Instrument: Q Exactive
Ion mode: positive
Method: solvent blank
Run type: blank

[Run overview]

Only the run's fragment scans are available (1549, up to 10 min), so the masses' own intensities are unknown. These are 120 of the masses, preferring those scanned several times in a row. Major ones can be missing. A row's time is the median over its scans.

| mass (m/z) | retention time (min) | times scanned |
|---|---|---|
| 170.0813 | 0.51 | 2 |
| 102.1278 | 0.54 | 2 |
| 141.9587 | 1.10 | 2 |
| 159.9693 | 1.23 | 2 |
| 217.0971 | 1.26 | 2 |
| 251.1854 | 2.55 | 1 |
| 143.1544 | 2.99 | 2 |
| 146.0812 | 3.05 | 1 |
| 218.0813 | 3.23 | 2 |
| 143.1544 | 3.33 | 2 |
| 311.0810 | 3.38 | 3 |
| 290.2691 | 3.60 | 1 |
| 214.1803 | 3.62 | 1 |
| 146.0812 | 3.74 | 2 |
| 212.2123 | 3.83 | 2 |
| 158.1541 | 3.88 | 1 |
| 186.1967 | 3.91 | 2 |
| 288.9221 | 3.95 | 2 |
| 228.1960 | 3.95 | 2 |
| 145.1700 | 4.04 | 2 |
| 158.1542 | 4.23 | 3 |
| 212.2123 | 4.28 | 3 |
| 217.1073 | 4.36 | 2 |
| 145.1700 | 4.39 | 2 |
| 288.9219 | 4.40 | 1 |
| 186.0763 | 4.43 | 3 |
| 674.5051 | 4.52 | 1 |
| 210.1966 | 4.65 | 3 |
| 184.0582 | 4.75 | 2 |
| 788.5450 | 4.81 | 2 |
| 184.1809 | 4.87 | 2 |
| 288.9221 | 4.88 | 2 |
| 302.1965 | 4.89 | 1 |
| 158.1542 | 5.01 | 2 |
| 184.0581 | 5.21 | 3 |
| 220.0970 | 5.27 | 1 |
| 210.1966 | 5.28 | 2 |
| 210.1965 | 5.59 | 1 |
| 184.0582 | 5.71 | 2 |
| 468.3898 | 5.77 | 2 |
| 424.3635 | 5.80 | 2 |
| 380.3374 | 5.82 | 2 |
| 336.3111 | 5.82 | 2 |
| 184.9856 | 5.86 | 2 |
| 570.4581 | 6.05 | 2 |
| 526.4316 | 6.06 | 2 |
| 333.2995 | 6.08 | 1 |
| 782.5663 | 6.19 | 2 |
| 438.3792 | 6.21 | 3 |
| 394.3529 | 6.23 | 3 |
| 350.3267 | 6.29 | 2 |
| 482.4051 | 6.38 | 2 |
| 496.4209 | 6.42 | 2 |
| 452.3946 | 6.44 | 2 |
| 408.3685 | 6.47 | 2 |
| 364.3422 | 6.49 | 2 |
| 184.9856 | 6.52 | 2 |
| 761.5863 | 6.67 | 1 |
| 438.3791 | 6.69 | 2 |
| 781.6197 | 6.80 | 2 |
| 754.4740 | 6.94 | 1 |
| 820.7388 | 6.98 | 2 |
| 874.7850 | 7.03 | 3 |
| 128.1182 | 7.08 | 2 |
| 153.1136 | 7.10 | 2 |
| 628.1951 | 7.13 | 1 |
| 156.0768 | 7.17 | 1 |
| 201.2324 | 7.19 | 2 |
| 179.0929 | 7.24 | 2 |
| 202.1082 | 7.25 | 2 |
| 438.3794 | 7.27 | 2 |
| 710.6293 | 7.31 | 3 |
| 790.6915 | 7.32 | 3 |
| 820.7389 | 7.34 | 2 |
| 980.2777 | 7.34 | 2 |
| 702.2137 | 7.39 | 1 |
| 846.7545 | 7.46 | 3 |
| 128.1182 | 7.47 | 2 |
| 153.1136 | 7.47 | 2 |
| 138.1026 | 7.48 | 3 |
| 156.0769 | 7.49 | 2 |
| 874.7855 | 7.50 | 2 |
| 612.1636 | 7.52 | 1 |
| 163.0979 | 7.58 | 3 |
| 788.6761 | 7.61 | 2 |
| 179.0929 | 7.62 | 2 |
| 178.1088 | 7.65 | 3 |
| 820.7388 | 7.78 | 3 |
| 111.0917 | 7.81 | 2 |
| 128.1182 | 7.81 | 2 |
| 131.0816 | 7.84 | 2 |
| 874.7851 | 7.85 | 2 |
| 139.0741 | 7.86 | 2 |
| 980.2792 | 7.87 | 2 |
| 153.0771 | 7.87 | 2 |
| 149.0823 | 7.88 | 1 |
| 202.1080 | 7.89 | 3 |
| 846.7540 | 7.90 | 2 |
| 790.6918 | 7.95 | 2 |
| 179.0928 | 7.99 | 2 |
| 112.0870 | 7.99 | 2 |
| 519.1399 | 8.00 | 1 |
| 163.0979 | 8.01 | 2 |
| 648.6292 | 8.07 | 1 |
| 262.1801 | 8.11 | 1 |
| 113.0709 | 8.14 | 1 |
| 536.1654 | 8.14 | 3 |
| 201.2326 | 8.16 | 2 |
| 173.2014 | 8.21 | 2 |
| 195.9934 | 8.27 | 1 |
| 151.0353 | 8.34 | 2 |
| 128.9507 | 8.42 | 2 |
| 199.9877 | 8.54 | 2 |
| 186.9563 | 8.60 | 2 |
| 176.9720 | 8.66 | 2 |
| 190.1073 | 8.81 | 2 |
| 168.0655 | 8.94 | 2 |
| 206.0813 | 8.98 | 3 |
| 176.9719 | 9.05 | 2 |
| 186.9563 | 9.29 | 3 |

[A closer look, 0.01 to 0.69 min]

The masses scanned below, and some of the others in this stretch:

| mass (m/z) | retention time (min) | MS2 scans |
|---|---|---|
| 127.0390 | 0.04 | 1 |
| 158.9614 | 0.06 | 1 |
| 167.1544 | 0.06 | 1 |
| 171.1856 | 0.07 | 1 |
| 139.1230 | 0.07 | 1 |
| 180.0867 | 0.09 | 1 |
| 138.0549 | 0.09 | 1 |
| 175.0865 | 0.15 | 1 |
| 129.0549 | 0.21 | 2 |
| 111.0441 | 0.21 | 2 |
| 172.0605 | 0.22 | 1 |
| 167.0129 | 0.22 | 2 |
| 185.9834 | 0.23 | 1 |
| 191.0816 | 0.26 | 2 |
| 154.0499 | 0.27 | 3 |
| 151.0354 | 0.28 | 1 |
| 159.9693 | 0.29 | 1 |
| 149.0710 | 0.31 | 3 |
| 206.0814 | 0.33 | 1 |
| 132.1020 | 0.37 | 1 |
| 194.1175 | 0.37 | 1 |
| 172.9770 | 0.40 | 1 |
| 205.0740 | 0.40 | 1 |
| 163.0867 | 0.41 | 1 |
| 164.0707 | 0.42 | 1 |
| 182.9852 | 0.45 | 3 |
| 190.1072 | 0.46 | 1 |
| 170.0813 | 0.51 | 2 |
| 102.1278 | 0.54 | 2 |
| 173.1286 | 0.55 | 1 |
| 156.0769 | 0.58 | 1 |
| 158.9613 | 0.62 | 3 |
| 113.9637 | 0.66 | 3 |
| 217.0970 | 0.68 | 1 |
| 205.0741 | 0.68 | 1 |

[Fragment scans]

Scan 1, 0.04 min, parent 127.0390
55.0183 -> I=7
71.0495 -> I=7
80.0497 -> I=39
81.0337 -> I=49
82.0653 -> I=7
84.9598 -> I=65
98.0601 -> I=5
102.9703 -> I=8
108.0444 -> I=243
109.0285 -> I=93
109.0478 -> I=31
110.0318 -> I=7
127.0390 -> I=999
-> The ion is C6H7O3+.

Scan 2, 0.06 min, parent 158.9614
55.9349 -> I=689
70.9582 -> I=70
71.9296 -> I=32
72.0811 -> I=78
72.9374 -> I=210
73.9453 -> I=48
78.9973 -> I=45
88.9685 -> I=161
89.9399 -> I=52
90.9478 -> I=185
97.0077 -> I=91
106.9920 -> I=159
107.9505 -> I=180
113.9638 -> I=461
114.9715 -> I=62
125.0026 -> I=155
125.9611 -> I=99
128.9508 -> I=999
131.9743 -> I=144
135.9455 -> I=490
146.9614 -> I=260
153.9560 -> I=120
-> Likely salt cluster ion.

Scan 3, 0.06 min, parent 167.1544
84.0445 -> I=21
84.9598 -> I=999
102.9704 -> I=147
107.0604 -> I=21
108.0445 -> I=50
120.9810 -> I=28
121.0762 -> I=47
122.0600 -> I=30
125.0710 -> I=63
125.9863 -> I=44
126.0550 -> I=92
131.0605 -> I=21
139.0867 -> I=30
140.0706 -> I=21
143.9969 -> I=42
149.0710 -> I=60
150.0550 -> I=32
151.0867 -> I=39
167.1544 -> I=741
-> Best ion formula, uncertain: C10H19N2+. This spectrum alone may not be enough to confirm it. Some main peaks are unassigned, so the spectrum may be mixed.

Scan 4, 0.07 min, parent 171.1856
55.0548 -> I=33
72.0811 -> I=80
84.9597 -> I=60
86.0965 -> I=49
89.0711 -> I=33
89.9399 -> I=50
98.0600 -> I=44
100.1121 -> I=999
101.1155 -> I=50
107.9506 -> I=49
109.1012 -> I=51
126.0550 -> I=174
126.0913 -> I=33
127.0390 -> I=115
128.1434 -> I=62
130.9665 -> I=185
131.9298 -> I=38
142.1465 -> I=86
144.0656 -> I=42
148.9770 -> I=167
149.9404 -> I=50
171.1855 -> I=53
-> Likely formula C10H22N2 ([M+H]+, ion C10H23N2+). This scan alone may not settle the call.
Peak formulas, by exact mass: m/z 72.0811 C4H10N+ (loss of C6H13N); m/z 86.0965 C5H12N+ (loss of C5H11N); m/z 100.1121 C6H14N+ (loss of C4H9N); m/z 128.1434 C8H18N+ (loss of C2H5N); m/z 171.1855 C10H23N2+ (precursor)

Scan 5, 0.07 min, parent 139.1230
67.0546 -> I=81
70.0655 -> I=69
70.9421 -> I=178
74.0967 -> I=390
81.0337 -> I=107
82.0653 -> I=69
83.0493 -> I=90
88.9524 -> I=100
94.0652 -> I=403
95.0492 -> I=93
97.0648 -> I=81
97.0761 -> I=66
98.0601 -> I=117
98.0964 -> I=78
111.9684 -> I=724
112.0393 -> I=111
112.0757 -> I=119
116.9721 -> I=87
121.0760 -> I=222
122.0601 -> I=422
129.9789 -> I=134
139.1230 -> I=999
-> Best ion formula, uncertain: C8H15N2+. This scan alone may not settle the call. Some main peaks are unassigned, so the spectrum may be mixed.

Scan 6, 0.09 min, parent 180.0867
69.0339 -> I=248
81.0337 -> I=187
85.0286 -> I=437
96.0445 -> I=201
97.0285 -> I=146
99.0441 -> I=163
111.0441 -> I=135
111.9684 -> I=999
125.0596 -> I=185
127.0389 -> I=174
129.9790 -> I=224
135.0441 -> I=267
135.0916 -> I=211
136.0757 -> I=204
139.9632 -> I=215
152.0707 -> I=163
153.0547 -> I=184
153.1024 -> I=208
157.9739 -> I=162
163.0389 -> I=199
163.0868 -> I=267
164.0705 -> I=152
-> Best ion formula, uncertain: C6H14NO5+. Some main peaks are unassigned, so the spectrum may be mixed.

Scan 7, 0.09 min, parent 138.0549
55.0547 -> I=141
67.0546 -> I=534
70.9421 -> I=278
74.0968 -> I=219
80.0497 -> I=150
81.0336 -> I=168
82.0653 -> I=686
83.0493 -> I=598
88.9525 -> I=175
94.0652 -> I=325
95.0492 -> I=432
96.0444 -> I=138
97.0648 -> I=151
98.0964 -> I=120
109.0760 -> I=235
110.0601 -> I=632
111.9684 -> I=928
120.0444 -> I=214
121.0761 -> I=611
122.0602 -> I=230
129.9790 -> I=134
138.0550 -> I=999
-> The ion is C7H8NO2+.
Peak formulas, by exact mass: m/z 55.0547 C4H7+ (loss of C3HNO2); m/z 67.0546 C5H7+ (loss of C2HNO2); m/z 80.0497 C5H6N+ (loss of C2H2O2); m/z 81.0336 C5H5O+ (loss of C2H3NO); m/z 82.0653 C5H8N+ (loss of C2O2); m/z 83.0493 C5H7O+ (loss of C2HNO); m/z 94.0652 C6H8N+ (loss of CO2); m/z 95.0492 C6H7O+ (loss of HNCO); m/z 96.0444 C5H6NO+ (loss of C2H2O); m/z 110.0601 C6H8NO+ (loss of CO); m/z 120.0444 C7H6NO+ (loss of H2O); m/z 138.0550 C7H8NO2+ (precursor)

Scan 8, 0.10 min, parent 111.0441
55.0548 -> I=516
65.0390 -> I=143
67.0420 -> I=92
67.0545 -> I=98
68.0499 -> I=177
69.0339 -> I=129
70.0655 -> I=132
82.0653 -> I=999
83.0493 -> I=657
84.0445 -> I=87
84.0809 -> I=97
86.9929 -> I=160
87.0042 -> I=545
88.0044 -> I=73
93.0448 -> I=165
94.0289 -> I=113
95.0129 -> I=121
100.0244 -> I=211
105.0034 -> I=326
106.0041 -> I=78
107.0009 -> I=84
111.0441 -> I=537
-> Neutral losses: CO to 83.0493, C2H2O to 69.0339, CH2O2 to 65.0390. Fragments with one fitting formula: 95.0129 C5H3O2+, 83.0493 C5H7O+, 69.0339 C4H5O+, 67.0545 C5H7+, 65.0390 C5H5+. No confident formula. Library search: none.

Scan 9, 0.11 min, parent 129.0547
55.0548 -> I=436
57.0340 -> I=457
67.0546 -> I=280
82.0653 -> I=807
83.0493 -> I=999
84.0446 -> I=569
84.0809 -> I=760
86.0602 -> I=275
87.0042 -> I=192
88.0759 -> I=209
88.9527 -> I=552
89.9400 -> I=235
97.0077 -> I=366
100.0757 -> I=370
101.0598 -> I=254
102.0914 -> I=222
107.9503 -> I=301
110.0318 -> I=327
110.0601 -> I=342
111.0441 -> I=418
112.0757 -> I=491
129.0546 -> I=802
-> Neutral losses: H2O to 111.0441, CO to 101.0598, CH2O2 to 83.0493, C2H2O3 to 55.0548. Fragments with one fitting formula: 111.0441 C6H7O2+, 101.0598 C5H9O2+, 84.0446 C4H6NO+, 83.0493 C5H7O+, 67.0546 C5H7+. No confident formula. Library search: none.

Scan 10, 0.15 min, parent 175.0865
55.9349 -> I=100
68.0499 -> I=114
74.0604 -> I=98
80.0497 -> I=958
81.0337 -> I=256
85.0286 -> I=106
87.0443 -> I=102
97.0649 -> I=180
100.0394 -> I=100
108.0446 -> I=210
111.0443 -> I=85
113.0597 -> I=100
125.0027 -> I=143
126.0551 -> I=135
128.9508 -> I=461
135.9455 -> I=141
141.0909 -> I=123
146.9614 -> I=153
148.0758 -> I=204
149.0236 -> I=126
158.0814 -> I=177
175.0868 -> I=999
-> Best ion formula, uncertain: C10H11N2O+.

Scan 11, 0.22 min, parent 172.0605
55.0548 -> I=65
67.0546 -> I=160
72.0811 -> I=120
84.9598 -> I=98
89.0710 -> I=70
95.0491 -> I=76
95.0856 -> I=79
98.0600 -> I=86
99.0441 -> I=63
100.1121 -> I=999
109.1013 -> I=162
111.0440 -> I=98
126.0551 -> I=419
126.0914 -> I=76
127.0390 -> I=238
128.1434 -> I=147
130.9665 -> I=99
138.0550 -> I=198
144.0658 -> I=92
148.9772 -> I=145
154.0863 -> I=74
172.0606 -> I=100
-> The ion is C7H10NO4+. This scan alone may not settle the call.

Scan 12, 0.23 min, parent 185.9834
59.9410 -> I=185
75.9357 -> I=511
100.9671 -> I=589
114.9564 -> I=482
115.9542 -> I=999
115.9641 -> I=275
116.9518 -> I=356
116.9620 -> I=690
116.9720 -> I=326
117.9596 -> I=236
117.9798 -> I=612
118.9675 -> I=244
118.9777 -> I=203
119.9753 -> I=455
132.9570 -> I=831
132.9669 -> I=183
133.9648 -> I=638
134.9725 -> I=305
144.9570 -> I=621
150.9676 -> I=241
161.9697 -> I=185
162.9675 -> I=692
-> Likely inorganic or metal-containing ion.

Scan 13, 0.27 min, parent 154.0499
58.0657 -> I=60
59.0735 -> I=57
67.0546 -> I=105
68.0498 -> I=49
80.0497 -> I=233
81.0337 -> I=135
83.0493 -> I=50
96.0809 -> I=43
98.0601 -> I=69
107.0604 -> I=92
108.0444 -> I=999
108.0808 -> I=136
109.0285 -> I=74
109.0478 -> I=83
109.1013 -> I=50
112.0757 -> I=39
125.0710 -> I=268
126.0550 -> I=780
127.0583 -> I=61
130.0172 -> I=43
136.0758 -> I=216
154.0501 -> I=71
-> Likely formula C7H7NO3 ([M+H]+, ion C7H8NO3+).
Peak formulas, by exact mass: m/z 67.0546 C5H7+ (loss of C2HNO3); m/z 68.0498 C4H6N+ (loss of C3H2O3); m/z 80.0497 C5H6N+ (loss of C2H2O3); m/z 81.0337 C5H5O+ (loss of C2H3NO2); m/z 83.0493 C5H7O+ (loss of C2HNO2); m/z 98.0601 C5H8NO+ (loss of C2O2); m/z 108.0444 C6H6NO+ (loss of CH2O2); m/z 109.0285 C6H5O2+ (loss of CH3NO); m/z 126.0550 C6H8NO2+ (loss of CO); m/z 154.0501 C7H8NO3+ (precursor)

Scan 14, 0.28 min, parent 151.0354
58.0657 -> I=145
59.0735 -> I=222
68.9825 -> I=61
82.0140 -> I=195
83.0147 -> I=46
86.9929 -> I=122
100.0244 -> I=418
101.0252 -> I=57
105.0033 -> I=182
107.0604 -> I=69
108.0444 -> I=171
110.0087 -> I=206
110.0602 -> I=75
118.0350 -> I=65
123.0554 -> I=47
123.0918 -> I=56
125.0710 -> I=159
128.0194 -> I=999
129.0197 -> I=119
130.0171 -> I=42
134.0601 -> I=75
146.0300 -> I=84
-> Likely magnesium adduct ion: MgC5H7N2O2+. This scan alone may not settle the call.

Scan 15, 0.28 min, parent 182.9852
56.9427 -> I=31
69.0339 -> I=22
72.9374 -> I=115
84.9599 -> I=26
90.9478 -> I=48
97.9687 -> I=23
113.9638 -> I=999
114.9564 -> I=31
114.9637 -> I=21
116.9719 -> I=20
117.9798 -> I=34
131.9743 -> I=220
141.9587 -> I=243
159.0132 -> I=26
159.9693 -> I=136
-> Likely inorganic or metal-containing ion.

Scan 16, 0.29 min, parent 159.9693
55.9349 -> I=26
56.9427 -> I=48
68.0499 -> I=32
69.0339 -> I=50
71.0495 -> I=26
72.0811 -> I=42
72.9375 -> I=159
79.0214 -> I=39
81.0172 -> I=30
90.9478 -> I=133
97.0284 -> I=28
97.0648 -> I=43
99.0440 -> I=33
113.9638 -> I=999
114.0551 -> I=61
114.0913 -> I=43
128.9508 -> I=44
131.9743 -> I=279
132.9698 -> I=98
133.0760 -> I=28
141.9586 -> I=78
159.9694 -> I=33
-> Likely inorganic or metal-containing ion.

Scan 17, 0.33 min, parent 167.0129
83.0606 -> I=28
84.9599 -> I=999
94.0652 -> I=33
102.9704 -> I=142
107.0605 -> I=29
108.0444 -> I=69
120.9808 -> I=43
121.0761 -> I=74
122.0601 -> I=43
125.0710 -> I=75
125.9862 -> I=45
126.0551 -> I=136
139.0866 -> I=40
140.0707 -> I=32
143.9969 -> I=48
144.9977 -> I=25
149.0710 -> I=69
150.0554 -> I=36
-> Likely calcium adduct ion: CaC5H7N2O2+.

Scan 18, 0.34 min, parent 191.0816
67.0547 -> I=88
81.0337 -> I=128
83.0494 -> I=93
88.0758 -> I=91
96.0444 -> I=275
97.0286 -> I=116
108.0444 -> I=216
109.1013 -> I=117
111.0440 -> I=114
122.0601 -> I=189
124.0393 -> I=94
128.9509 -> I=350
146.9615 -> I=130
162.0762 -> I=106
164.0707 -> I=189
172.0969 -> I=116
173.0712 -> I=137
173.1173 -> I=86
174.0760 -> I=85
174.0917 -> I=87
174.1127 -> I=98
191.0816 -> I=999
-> The ion is C10H11N2O2+.
Peak formulas, by exact mass: m/z 67.0547 C5H7+; m/z 81.0337 C5H5O+; m/z 83.0494 C5H7O+; m/z 96.0444 C5H6NO+ (loss of C5H5NO); m/z 97.0286 C5H5O2+ (loss of C5H6N2); m/z 108.0444 C6H6NO+ (loss of C4H5NO); m/z 111.0440 C6H7O2+ (loss of C4H4N2); m/z 122.0601 C7H8NO+ (loss of C3H3NO); m/z 124.0393 C6H6NO2+ (loss of C4H5N); m/z 164.0707 C9H10NO2+ (loss of HCN); m/z 173.0712 C10H9N2O+ (loss of H2O); m/z 191.0816 C10H11N2O2+ (precursor)

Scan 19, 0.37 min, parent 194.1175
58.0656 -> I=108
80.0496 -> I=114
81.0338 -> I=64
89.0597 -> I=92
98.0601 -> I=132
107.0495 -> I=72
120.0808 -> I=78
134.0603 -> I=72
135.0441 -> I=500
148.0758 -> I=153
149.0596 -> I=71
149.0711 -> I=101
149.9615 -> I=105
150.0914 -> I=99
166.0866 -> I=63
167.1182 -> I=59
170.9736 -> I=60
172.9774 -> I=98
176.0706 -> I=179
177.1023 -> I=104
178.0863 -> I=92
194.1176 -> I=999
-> Likely formula C11H15NO2 ([M+H]+, ion C11H16NO2+).
Peak formulas, by exact mass: m/z 58.0656 C3H8N+; m/z 80.0496 C5H6N+; m/z 81.0338 C5H5O+; m/z 98.0601 C5H8NO+ (loss of C6H8O); m/z 107.0495 C7H7O+ (loss of C4H9NO); m/z 120.0808 C8H10N+ (loss of C3H6O2); m/z 134.0603 C8H8NO+ (loss of C3H8O); m/z 135.0441 C8H7O2+ (loss of C3H9N); m/z 148.0758 C9H10NO+ (loss of C2H6O); m/z 149.0596 C9H9O2+ (loss of C2H7N); m/z 150.0914 C9H12NO+ (loss of C2H4O); m/z 166.0866 C9H12NO2+ (loss of C2H4); m/z 178.0863 C10H12NO2+ (loss of CH4); m/z 194.1176 C11H16NO2+ (precursor)

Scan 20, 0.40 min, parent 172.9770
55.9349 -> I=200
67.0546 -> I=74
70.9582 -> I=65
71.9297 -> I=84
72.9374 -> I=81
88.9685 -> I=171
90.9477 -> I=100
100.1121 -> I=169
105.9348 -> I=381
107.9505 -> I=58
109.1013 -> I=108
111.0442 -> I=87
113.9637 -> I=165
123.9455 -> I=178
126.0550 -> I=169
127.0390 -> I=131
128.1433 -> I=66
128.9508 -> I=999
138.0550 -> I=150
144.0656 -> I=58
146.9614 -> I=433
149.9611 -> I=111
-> Likely inorganic or metal-containing ion.

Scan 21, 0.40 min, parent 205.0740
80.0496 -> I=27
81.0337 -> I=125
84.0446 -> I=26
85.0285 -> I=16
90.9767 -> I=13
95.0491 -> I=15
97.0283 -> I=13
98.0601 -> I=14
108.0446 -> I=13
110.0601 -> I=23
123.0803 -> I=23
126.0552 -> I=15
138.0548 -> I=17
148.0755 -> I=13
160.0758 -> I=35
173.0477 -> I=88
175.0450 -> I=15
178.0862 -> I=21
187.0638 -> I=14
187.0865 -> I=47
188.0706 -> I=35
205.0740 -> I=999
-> Neutral losses: H2O to 187.0638, CH4O to 173.0477. Fragments with one fitting formula: 148.0755 C9H10NO+, 138.0548 C7H8NO2+, 126.0552 C6H8NO2+, 123.0803 C8H11O+, 110.0601 C6H8NO+, 108.0446 C6H6NO+, 98.0601 C5H8NO+, 97.0283 C5H5O2+, 95.0491 C6H7O+, 85.0285 C4H5O2+, 84.0446 C4H6NO+, 81.0337 C5H5O+, 80.0496 C5H6N+. No confident formula. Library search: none.

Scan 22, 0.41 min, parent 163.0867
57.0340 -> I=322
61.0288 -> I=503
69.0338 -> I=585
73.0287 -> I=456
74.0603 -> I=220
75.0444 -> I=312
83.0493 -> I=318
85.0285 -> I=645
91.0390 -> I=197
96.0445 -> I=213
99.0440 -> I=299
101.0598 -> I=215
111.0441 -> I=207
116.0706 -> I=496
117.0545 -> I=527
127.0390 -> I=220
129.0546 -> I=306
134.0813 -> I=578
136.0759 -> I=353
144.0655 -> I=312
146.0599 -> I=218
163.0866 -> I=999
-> Best ion formula, uncertain: C9H11N2O+. This spectrum alone may not be enough to confirm it.

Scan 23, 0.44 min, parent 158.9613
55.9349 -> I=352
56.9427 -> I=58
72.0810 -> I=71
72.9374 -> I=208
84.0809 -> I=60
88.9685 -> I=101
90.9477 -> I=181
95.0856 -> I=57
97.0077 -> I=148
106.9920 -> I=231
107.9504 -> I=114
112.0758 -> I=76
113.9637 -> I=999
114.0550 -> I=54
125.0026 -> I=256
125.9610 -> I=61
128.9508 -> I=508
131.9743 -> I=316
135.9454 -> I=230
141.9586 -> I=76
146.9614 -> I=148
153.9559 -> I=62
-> Likely salt cluster ion.

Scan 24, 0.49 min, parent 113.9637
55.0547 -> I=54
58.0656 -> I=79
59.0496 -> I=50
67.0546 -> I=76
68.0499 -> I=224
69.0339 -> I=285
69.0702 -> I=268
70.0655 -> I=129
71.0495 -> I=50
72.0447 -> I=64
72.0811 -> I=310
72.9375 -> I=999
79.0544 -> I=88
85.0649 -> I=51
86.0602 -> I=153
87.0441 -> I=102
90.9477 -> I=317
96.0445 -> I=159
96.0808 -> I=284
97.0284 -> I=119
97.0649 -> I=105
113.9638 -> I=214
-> Likely iron adduct ion: FeC2H4NO+. This scan alone may not settle the call.

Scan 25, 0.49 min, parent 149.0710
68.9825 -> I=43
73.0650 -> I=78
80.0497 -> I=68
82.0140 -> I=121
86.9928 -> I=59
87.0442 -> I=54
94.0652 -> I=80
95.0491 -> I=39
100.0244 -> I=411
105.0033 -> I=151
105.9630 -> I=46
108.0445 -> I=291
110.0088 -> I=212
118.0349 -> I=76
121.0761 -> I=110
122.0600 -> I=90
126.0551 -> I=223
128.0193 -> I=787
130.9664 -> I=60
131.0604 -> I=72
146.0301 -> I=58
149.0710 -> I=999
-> The ion is C8H9N2O+. This scan alone may not settle the call. Some main peaks are unassigned, so the spectrum may be mixed.

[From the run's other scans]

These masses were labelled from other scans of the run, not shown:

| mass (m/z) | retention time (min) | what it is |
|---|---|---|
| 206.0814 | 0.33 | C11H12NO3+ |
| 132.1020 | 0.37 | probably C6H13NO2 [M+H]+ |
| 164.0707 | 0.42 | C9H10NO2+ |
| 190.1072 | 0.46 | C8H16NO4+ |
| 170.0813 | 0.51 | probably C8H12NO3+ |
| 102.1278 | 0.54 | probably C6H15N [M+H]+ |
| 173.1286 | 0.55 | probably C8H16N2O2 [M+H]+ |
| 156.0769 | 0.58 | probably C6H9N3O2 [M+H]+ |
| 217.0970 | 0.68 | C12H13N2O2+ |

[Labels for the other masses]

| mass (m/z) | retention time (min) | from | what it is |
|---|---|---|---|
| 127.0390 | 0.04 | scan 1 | probably C6H7O3+ |
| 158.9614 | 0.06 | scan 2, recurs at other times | probably a salt cluster ion (perhaps background, or a peak's tail) |
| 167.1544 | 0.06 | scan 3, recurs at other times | tentatively C10H19N2+ (the spectrum may be mixed) (perhaps background, or a peak's tail) |
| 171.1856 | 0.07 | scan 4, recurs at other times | probably C10H22N2 [M+H]+ (perhaps background, or a peak's tail) |
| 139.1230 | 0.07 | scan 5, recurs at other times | tentatively C8H15N2+ (the spectrum may be mixed) (perhaps background, or a peak's tail) |
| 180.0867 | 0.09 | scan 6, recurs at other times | tentatively C6H14NO5+ (the spectrum may be mixed) (perhaps background, or a peak's tail) |
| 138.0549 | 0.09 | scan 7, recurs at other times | C7H8NO2+ (perhaps background, or a peak's tail) |
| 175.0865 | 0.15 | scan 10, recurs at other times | tentatively C10H11N2O+ (perhaps background, or a peak's tail) |
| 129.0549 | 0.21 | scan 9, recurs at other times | not assigned (perhaps background, or a peak's tail) |
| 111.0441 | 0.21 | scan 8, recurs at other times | not assigned (perhaps background, or a peak's tail) |
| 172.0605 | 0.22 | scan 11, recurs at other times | probably C7H10NO4+ (perhaps background, or a peak's tail) |
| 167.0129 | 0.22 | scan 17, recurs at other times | probably a calcium adduct ion (perhaps background, or a peak's tail) |
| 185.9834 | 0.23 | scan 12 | probably an inorganic or metal-containing ion |
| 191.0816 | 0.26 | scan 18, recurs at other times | C10H11N2O2+ (perhaps background, or a peak's tail) |
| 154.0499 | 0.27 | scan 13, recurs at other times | probably C7H7NO3 [M+H]+ (perhaps background, or a peak's tail) |
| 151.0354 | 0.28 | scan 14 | probably a magnesium adduct ion |
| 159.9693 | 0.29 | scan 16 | probably an inorganic or metal-containing ion |
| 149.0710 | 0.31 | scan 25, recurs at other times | probably C8H9N2O+ (the spectrum may be mixed) (perhaps background, or a peak's tail) |
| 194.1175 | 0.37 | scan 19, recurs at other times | probably C11H15NO2 [M+H]+ (perhaps background, or a peak's tail) |
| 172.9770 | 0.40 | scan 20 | probably an inorganic or metal-containing ion |
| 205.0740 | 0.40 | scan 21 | not assigned |
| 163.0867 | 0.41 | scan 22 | tentatively C9H11N2O+ |
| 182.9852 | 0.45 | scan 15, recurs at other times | probably an inorganic or metal-containing ion (perhaps background, or a peak's tail) |
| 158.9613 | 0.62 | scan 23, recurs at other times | probably a salt cluster ion (perhaps background, or a peak's tail) |
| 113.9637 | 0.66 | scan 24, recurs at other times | probably an iron adduct ion (perhaps background, or a peak's tail) |
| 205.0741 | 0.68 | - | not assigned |